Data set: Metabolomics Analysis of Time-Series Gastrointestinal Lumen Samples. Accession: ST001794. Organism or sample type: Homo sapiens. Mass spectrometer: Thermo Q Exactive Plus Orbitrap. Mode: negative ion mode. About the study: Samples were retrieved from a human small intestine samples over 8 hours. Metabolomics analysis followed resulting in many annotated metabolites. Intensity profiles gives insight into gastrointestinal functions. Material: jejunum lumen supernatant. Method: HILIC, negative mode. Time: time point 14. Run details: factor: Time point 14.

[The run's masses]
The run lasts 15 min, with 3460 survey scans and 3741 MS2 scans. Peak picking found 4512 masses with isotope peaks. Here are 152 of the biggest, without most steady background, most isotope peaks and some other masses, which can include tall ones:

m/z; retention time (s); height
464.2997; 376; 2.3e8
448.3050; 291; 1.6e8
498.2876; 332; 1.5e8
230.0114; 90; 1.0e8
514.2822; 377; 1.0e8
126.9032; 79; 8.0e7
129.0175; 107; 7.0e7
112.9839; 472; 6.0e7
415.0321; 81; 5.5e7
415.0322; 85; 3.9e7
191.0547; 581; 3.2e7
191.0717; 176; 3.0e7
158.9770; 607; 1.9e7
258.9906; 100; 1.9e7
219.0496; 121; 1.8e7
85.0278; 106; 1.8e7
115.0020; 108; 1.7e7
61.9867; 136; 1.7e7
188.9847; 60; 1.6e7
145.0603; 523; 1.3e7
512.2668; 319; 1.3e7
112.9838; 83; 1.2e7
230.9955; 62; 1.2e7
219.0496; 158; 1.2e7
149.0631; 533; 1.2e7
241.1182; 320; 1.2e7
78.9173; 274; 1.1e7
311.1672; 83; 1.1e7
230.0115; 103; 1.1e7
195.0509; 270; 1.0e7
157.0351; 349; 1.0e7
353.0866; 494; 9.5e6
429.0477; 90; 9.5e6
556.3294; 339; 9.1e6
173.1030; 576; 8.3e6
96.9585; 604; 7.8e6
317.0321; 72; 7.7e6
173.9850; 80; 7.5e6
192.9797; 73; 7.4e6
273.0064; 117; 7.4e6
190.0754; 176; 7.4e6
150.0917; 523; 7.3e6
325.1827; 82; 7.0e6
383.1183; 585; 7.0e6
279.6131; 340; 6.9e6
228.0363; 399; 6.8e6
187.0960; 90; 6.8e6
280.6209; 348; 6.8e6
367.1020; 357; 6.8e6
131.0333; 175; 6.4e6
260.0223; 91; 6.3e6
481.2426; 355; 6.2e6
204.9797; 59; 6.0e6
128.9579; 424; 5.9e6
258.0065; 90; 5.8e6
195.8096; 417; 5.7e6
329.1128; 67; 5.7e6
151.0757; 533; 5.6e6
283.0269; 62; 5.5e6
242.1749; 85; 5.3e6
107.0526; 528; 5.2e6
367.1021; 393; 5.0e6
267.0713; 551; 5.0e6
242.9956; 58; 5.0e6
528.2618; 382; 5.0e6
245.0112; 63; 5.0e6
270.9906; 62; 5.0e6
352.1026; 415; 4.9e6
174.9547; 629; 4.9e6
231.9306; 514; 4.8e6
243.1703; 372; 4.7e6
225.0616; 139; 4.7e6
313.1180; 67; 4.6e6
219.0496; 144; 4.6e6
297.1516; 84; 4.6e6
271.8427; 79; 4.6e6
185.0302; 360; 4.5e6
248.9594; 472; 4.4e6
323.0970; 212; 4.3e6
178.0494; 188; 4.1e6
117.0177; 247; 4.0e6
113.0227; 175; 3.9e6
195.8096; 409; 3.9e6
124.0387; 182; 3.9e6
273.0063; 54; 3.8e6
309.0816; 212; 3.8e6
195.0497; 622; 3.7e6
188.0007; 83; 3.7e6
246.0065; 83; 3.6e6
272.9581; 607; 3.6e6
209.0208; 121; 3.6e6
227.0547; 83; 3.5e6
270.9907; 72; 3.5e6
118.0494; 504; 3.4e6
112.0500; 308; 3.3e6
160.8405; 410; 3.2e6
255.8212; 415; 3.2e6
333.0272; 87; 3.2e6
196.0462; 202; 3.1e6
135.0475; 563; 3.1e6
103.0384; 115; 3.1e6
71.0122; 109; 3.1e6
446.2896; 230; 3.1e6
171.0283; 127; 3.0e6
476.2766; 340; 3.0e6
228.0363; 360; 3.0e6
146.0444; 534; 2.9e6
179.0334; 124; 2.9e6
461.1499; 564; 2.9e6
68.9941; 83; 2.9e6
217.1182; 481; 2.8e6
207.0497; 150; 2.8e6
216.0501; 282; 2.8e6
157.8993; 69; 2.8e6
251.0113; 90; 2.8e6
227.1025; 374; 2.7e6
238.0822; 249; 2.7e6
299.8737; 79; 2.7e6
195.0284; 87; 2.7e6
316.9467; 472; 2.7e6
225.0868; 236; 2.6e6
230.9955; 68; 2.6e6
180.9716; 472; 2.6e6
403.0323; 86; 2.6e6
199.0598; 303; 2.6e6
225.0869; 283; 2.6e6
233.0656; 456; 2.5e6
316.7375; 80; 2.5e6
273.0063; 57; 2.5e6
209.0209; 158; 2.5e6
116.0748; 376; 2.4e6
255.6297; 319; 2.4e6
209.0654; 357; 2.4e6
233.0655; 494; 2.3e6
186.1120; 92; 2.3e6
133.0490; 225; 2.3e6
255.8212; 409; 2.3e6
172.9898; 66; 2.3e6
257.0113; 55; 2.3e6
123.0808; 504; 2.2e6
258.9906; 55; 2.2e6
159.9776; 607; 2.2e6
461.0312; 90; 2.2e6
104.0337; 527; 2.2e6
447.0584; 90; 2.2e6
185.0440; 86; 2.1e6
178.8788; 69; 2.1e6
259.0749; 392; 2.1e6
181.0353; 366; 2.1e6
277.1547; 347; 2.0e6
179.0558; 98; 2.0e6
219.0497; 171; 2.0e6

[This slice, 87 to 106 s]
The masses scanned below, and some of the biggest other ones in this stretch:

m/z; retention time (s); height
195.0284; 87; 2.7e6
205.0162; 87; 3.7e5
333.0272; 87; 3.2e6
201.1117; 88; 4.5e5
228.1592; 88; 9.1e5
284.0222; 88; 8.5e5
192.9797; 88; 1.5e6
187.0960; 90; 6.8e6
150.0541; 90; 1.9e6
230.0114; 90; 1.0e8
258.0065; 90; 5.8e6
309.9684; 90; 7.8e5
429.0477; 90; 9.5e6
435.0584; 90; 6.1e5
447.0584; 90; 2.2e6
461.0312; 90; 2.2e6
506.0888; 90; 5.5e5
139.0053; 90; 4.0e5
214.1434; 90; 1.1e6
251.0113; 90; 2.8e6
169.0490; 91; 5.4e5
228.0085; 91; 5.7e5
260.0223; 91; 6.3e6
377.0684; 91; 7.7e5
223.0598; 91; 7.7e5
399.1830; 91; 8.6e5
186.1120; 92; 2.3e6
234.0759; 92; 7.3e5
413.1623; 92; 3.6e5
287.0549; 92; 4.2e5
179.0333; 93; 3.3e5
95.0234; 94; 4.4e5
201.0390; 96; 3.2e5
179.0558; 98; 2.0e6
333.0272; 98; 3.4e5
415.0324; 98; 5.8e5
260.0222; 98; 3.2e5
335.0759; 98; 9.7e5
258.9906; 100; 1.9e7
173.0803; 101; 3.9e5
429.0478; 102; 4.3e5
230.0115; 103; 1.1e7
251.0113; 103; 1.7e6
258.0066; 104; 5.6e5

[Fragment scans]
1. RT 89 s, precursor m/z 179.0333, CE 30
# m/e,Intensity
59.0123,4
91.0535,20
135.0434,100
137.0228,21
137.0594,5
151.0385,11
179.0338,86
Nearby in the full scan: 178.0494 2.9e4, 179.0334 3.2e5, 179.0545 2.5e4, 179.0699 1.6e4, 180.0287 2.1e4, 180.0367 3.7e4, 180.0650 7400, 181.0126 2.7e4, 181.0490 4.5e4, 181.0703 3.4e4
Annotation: Ion formula C9H7O4-; adduct and structure open. May be an in-source fragment. (p = 0.91).
Peaks: m/z 59.0123 C2H3O2- | m/z 91.0535 C7H7- (loss of C2O4) | m/z 135.0434 C8H7O2- (loss of CO2) | m/z 137.0228 C7H5O3- (loss of C2H2O) | m/z 151.0385 C8H7O3- (loss of CO) | m/z 179.0338 precursor

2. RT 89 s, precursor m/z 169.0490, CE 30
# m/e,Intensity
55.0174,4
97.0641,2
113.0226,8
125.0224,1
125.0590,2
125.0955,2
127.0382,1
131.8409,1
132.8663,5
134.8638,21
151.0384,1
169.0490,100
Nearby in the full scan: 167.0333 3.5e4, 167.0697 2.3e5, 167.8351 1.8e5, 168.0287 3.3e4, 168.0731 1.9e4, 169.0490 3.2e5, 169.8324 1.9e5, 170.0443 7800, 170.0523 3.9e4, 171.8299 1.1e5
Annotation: Likely formula C8H10O4 ([M-H]-, ion C8H9O4-).

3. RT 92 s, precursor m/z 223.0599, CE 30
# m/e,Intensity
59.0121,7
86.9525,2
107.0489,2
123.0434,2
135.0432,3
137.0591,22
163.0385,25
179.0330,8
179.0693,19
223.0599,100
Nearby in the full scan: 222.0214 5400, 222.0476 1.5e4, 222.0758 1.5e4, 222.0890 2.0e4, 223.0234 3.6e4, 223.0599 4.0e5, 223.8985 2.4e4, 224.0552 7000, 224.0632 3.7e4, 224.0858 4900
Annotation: Ion formula C11H11O5-; adduct and structure open. (p = 0.99).
Peaks: m/z 107.0489 C7H7O- | m/z 123.0434 C7H7O2- | m/z 135.0432 C8H7O2- (loss of C3H4O3) | m/z 137.0591 C8H9O2- (loss of C3H2O3) | m/z 163.0385 C9H7O3- (loss of C2H4O2) | m/z 179.0330 C9H7O4- (loss of C2H4O) | m/z 179.0693 C10H11O3- (loss of CO2) | m/z 223.0599 precursor

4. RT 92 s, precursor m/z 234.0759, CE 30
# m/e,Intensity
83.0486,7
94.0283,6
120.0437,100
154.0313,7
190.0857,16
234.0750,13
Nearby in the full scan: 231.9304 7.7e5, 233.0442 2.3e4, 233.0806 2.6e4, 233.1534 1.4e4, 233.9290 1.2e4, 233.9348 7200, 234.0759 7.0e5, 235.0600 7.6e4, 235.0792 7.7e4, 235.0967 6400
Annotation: Ion C12H12NO4-; neutral C12H13NO4, RDBE 7; structure open.
Peaks: m/z 83.0486 C5H7O- | m/z 94.0283 C5H4NO- | m/z 120.0437 C7H6NO- | m/z 190.0857 C11H12NO2- (loss of CO2) | m/z 234.0750 precursor

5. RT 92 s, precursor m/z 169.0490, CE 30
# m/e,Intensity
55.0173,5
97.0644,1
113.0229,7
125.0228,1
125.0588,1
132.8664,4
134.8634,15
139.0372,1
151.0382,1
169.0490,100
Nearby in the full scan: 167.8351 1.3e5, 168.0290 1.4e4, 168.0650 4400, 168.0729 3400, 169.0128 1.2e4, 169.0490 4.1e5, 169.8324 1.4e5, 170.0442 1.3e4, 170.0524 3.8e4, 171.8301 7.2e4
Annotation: Best ion formula, uncertain: C8H9O4-.

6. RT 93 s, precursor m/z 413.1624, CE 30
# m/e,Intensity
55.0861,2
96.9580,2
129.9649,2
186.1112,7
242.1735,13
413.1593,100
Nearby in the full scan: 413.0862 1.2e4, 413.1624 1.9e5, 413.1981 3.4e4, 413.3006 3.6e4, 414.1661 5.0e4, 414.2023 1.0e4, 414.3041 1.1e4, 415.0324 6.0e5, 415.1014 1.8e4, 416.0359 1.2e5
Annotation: Best ion formula, uncertain: C20H29O7S-. This ion alone may not settle the call.

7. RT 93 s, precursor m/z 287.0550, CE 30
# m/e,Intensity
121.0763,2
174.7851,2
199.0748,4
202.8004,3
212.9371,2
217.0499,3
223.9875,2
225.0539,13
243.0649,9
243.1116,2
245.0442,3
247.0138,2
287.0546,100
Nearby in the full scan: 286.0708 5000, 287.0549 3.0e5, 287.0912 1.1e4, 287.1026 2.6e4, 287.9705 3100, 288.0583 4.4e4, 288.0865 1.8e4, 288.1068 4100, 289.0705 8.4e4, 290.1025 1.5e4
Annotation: Likely formula C15H12O6 ([M-H]-, ion C15H11O6-). (p = 0.77).
Peaks: m/z 199.0748 C13H11O2- (loss of C2O4) | m/z 225.0539 C14H9O3- (loss of CH2O3) | m/z 243.0649 C14H11O4- (loss of CO2) | m/z 245.0442 C13H9O5- (loss of C2H2O) | m/z 287.0546 precursor
Chance of each structure for C15H12O6 [M-H]-: 5,5'-Methylenedisalicylic acid, O=C(O)c1cc(Cc2ccc(O)c(C(=O)O)c2)ccc1O (29%) | Botryorhodine E, Cc1cc(O)cc2c1Oc1c(O)c(O)cc(C)c1C(=O)O2 (5%) | not listed (66%)

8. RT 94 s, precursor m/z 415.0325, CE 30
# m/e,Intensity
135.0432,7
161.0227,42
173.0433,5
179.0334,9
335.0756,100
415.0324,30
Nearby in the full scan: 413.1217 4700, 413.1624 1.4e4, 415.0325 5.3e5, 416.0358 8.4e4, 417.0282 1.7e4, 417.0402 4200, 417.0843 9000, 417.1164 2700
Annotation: Best ion formula, uncertain: C16H15O11S-. (p = 0.58).
Peaks: m/z 135.0432 C8H7O2- | m/z 161.0227 C9H5O3- | m/z 173.0433 C7H9O5- | m/z 179.0334 C9H7O4- | m/z 335.0756 C16H15O8- (loss of SO3) | m/z 415.0324 precursor
Chance of each structure for C16H16O11S [M-H]-: O=C(C=Cc1ccc(O)c(O)c1)OC1CC(C(=O)O)=CC(O)C1OS(=O)(=O)O (27%) | not listed (73%)

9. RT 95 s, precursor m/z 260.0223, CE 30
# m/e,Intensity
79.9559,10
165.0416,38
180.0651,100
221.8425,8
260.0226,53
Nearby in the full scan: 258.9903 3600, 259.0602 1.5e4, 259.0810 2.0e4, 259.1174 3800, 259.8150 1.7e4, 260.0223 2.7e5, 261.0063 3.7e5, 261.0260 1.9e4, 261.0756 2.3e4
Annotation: Likely formula C9H11NO6S ([M-H]-, ion C9H10NO6S-). (p = 1.00).
Peaks: m/z 165.0416 C8H7NO3-• | m/z 180.0651 C9H10NO3- (loss of SO3) | m/z 260.0226 precursor
Chance of each structure for C9H11NO6S [M-H]-: (4-acetamido-2-methoxyphenyl) hydrogen sulfate, COc1cc(NC(C)=O)ccc1OS(=O)(=O)O (33%) | not listed (67%)

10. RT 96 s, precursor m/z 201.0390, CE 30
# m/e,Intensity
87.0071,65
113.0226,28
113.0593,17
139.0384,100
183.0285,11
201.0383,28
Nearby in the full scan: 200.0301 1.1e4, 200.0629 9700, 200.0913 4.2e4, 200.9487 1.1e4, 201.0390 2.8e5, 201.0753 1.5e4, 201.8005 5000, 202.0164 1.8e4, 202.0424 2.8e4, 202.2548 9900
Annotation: Ion formula C8H9O6-; adduct and structure open. (p = 0.94).
Peaks: m/z 87.0071 C3H3O3- | m/z 113.0226 C5H5O3- (loss of C3H4O3) | m/z 113.0593 C6H9O2- (loss of C2O4) | m/z 139.0384 C7H7O3- (loss of CH2O3) | m/z 183.0285 C8H7O5- (loss of H2O) | m/z 201.0383 precursor

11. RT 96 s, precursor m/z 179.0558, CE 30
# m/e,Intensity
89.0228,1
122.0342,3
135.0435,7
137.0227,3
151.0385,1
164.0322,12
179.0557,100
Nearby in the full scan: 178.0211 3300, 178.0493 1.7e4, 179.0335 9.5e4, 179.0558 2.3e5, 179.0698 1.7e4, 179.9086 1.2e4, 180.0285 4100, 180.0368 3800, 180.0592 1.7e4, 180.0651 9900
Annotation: Likely formula C7H8N4O2 ([M-H]-, ion C7H7N4O2-). (p = 0.90).
Peaks: m/z 122.0342 C5H4N3O- (loss of C2H3NO) | m/z 137.0227 C5H3N3O2-• | m/z 164.0322 C6H4N4O2-• | m/z 179.0557 precursor
Chance of each structure for C7H8N4O2 [M-H]-: Theophylline, Cn1c(=O)c2[nH]cnc2n(C)c1=O (23%) | 1,9-dimethyl-7H-purine-6,8-dione, Cn1cnc2c([nH]c(=O)n2C)c1=O (8%) | Paraxanthine, Cn1c(O)nc2ncn(C)c2c1=O (6%) | 1,7-dimethyl-9H-purine-6,8-dione, Cn1cnc2[nH]c(=O)n(C)c2c1=O (4%) | not listed (59%)

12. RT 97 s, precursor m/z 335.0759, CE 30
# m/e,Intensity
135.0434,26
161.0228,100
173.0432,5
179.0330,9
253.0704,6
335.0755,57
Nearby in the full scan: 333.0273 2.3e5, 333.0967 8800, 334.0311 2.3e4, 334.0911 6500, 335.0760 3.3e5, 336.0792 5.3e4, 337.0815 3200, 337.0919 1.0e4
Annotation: Best ion formula, uncertain: C16H15O8-. (p = 0.87).
Peaks: m/z 135.0434 C8H7O2- | m/z 161.0228 C9H5O3- | m/z 173.0432 C7H9O5- | m/z 179.0330 C9H7O4- | m/z 253.0704 C12H13O6- (loss of C4H2O2) | m/z 335.0755 precursor

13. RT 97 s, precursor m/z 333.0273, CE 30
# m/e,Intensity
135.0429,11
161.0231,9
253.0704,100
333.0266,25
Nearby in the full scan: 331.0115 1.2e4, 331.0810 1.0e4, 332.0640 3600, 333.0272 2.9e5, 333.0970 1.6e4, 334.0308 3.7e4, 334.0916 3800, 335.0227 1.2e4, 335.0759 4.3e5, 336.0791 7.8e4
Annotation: Likely formula C12H14O9S ([M-H]-, ion C12H13O9S-). (p = 0.99). Class: Cinnamic acids and derivatives.
Peaks: m/z 135.0429 C8H7O2- | m/z 161.0231 C9H5O3- | m/z 253.0704 C12H13O6- (loss of SO3) | m/z 333.0266 precursor

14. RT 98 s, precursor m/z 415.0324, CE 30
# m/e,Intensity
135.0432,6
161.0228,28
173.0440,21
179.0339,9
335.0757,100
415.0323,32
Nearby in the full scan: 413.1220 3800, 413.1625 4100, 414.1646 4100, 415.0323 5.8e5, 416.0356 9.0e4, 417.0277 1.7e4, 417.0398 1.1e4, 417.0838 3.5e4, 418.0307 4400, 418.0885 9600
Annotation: Best ion formula, uncertain: C16H15O11S-. (p = 0.58).
Peaks: m/z 135.0432 C8H7O2- | m/z 161.0228 C9H5O3- | m/z 173.0440 C7H9O5- | m/z 179.0339 C9H7O4- | m/z 335.0757 C16H15O8- (loss of SO3) | m/z 415.0323 precursor
Chance of each structure for C16H16O11S [M-H]-: O=C(C=Cc1ccc(O)c(O)c1)OC1CC(C(=O)O)=CC(O)C1OS(=O)(=O)O (27%) | not listed (73%)

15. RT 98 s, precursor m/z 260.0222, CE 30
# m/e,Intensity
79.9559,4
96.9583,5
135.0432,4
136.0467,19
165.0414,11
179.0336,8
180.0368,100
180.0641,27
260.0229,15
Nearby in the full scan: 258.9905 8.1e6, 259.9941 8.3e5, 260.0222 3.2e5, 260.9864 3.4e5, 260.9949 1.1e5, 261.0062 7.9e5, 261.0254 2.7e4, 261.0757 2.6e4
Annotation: Likely formula C9H11NO6S ([M-H]-, ion C9H10NO6S-). Some main peaks are unassigned, so the spectrum may be mixed. The spectrum may be mixed.

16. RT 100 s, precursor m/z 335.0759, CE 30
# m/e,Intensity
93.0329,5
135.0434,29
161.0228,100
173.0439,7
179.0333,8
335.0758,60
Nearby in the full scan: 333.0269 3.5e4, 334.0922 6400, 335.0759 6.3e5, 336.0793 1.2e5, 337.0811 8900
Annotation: Best ion formula, uncertain: C16H15O8-. (p = 0.87).
Peaks: m/z 93.0329 C6H5O- | m/z 135.0434 C8H7O2- | m/z 161.0228 C9H5O3- | m/z 173.0439 C7H9O5- | m/z 179.0333 C9H7O4- | m/z 335.0758 precursor

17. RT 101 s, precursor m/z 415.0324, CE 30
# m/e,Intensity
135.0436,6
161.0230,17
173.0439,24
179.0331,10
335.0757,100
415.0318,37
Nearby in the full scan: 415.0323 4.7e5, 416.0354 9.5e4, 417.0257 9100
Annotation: Best ion formula, uncertain: C16H15O11S-. (p = 0.58).
Peaks: m/z 135.0436 C8H7O2- | m/z 161.0230 C9H5O3- | m/z 173.0439 C7H9O5- | m/z 179.0331 C9H7O4- | m/z 335.0757 C16H15O8- (loss of SO3) | m/z 415.0318 precursor
Chance of each structure for C16H16O11S [M-H]-: O=C(C=Cc1ccc(O)c(O)c1)OC1CC(C(=O)O)=CC(O)C1OS(=O)(=O)O (27%) | not listed (73%)

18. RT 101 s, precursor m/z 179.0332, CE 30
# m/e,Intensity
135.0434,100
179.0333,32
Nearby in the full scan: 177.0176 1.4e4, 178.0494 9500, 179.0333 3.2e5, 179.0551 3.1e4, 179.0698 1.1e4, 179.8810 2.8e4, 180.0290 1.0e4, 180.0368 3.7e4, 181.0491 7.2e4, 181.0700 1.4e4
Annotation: Likely formula C9H8O4 ([M-H]-, ion C9H7O4-). This scan alone may not settle the call. (p = 0.80).
Peaks: m/z 135.0434 C8H7O2- (loss of CO2) | m/z 179.0333 precursor

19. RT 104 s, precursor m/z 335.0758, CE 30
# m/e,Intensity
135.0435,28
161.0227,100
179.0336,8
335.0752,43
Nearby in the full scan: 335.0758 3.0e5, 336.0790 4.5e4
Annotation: Best ion formula, uncertain: C16H15O8-. (p = 0.87). Class: Cinnamic acids and derivatives.
Peaks: m/z 135.0435 C8H7O2- | m/z 161.0227 C9H5O3- | m/z 179.0336 C9H7O4- | m/z 335.0752 precursor

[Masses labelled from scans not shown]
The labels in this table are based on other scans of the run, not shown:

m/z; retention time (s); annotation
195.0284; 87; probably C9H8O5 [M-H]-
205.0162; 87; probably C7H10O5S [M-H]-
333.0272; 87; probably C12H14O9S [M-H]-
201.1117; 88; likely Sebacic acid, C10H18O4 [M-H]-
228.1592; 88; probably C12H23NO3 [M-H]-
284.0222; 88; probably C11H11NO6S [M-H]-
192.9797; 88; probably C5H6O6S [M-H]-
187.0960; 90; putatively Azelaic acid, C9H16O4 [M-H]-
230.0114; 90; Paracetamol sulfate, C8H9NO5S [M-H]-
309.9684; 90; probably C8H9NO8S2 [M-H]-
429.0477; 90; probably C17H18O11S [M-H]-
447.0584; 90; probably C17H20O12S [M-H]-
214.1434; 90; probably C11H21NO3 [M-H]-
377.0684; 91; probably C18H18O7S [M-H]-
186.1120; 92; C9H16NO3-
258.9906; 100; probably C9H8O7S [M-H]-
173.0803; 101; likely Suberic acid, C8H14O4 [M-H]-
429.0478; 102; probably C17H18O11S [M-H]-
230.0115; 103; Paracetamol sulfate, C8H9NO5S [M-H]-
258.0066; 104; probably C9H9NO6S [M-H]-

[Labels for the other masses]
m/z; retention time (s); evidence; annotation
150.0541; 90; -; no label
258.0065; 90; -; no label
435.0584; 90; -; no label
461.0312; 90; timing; probably [2M-H]- of the molecule that gives 230.0114 (Paracetamol sulfate)
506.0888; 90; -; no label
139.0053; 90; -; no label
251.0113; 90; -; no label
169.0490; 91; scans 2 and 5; probably C8H10O4 [M-H]-
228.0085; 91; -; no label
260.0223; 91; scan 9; probably C9H11NO6S [M-H]-
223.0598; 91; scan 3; C11H11O5-
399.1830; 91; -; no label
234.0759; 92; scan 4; C12H12NO4-
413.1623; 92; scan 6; tentatively C20H29O7S-
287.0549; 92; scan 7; probably C15H12O6 [M-H]-
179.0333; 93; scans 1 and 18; probably C9H8O4 [M-H]-
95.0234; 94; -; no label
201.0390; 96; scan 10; C8H9O6-
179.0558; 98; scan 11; probably C7H8N4O2 [M-H]-
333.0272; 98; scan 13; probably C12H14O9S [M-H]-
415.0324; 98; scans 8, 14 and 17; tentatively C16H15O11S-
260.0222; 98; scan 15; probably C9H11NO6S [M-H]- (the spectrum may be mixed)
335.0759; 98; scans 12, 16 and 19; tentatively C16H15O8-
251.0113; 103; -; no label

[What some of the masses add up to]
- At 90 s, 2 masses probably come from one molecule, Paracetamol sulfate (C8H9NO5S): 230.0114 [M-H]- and 461.0312 [2M-H]-.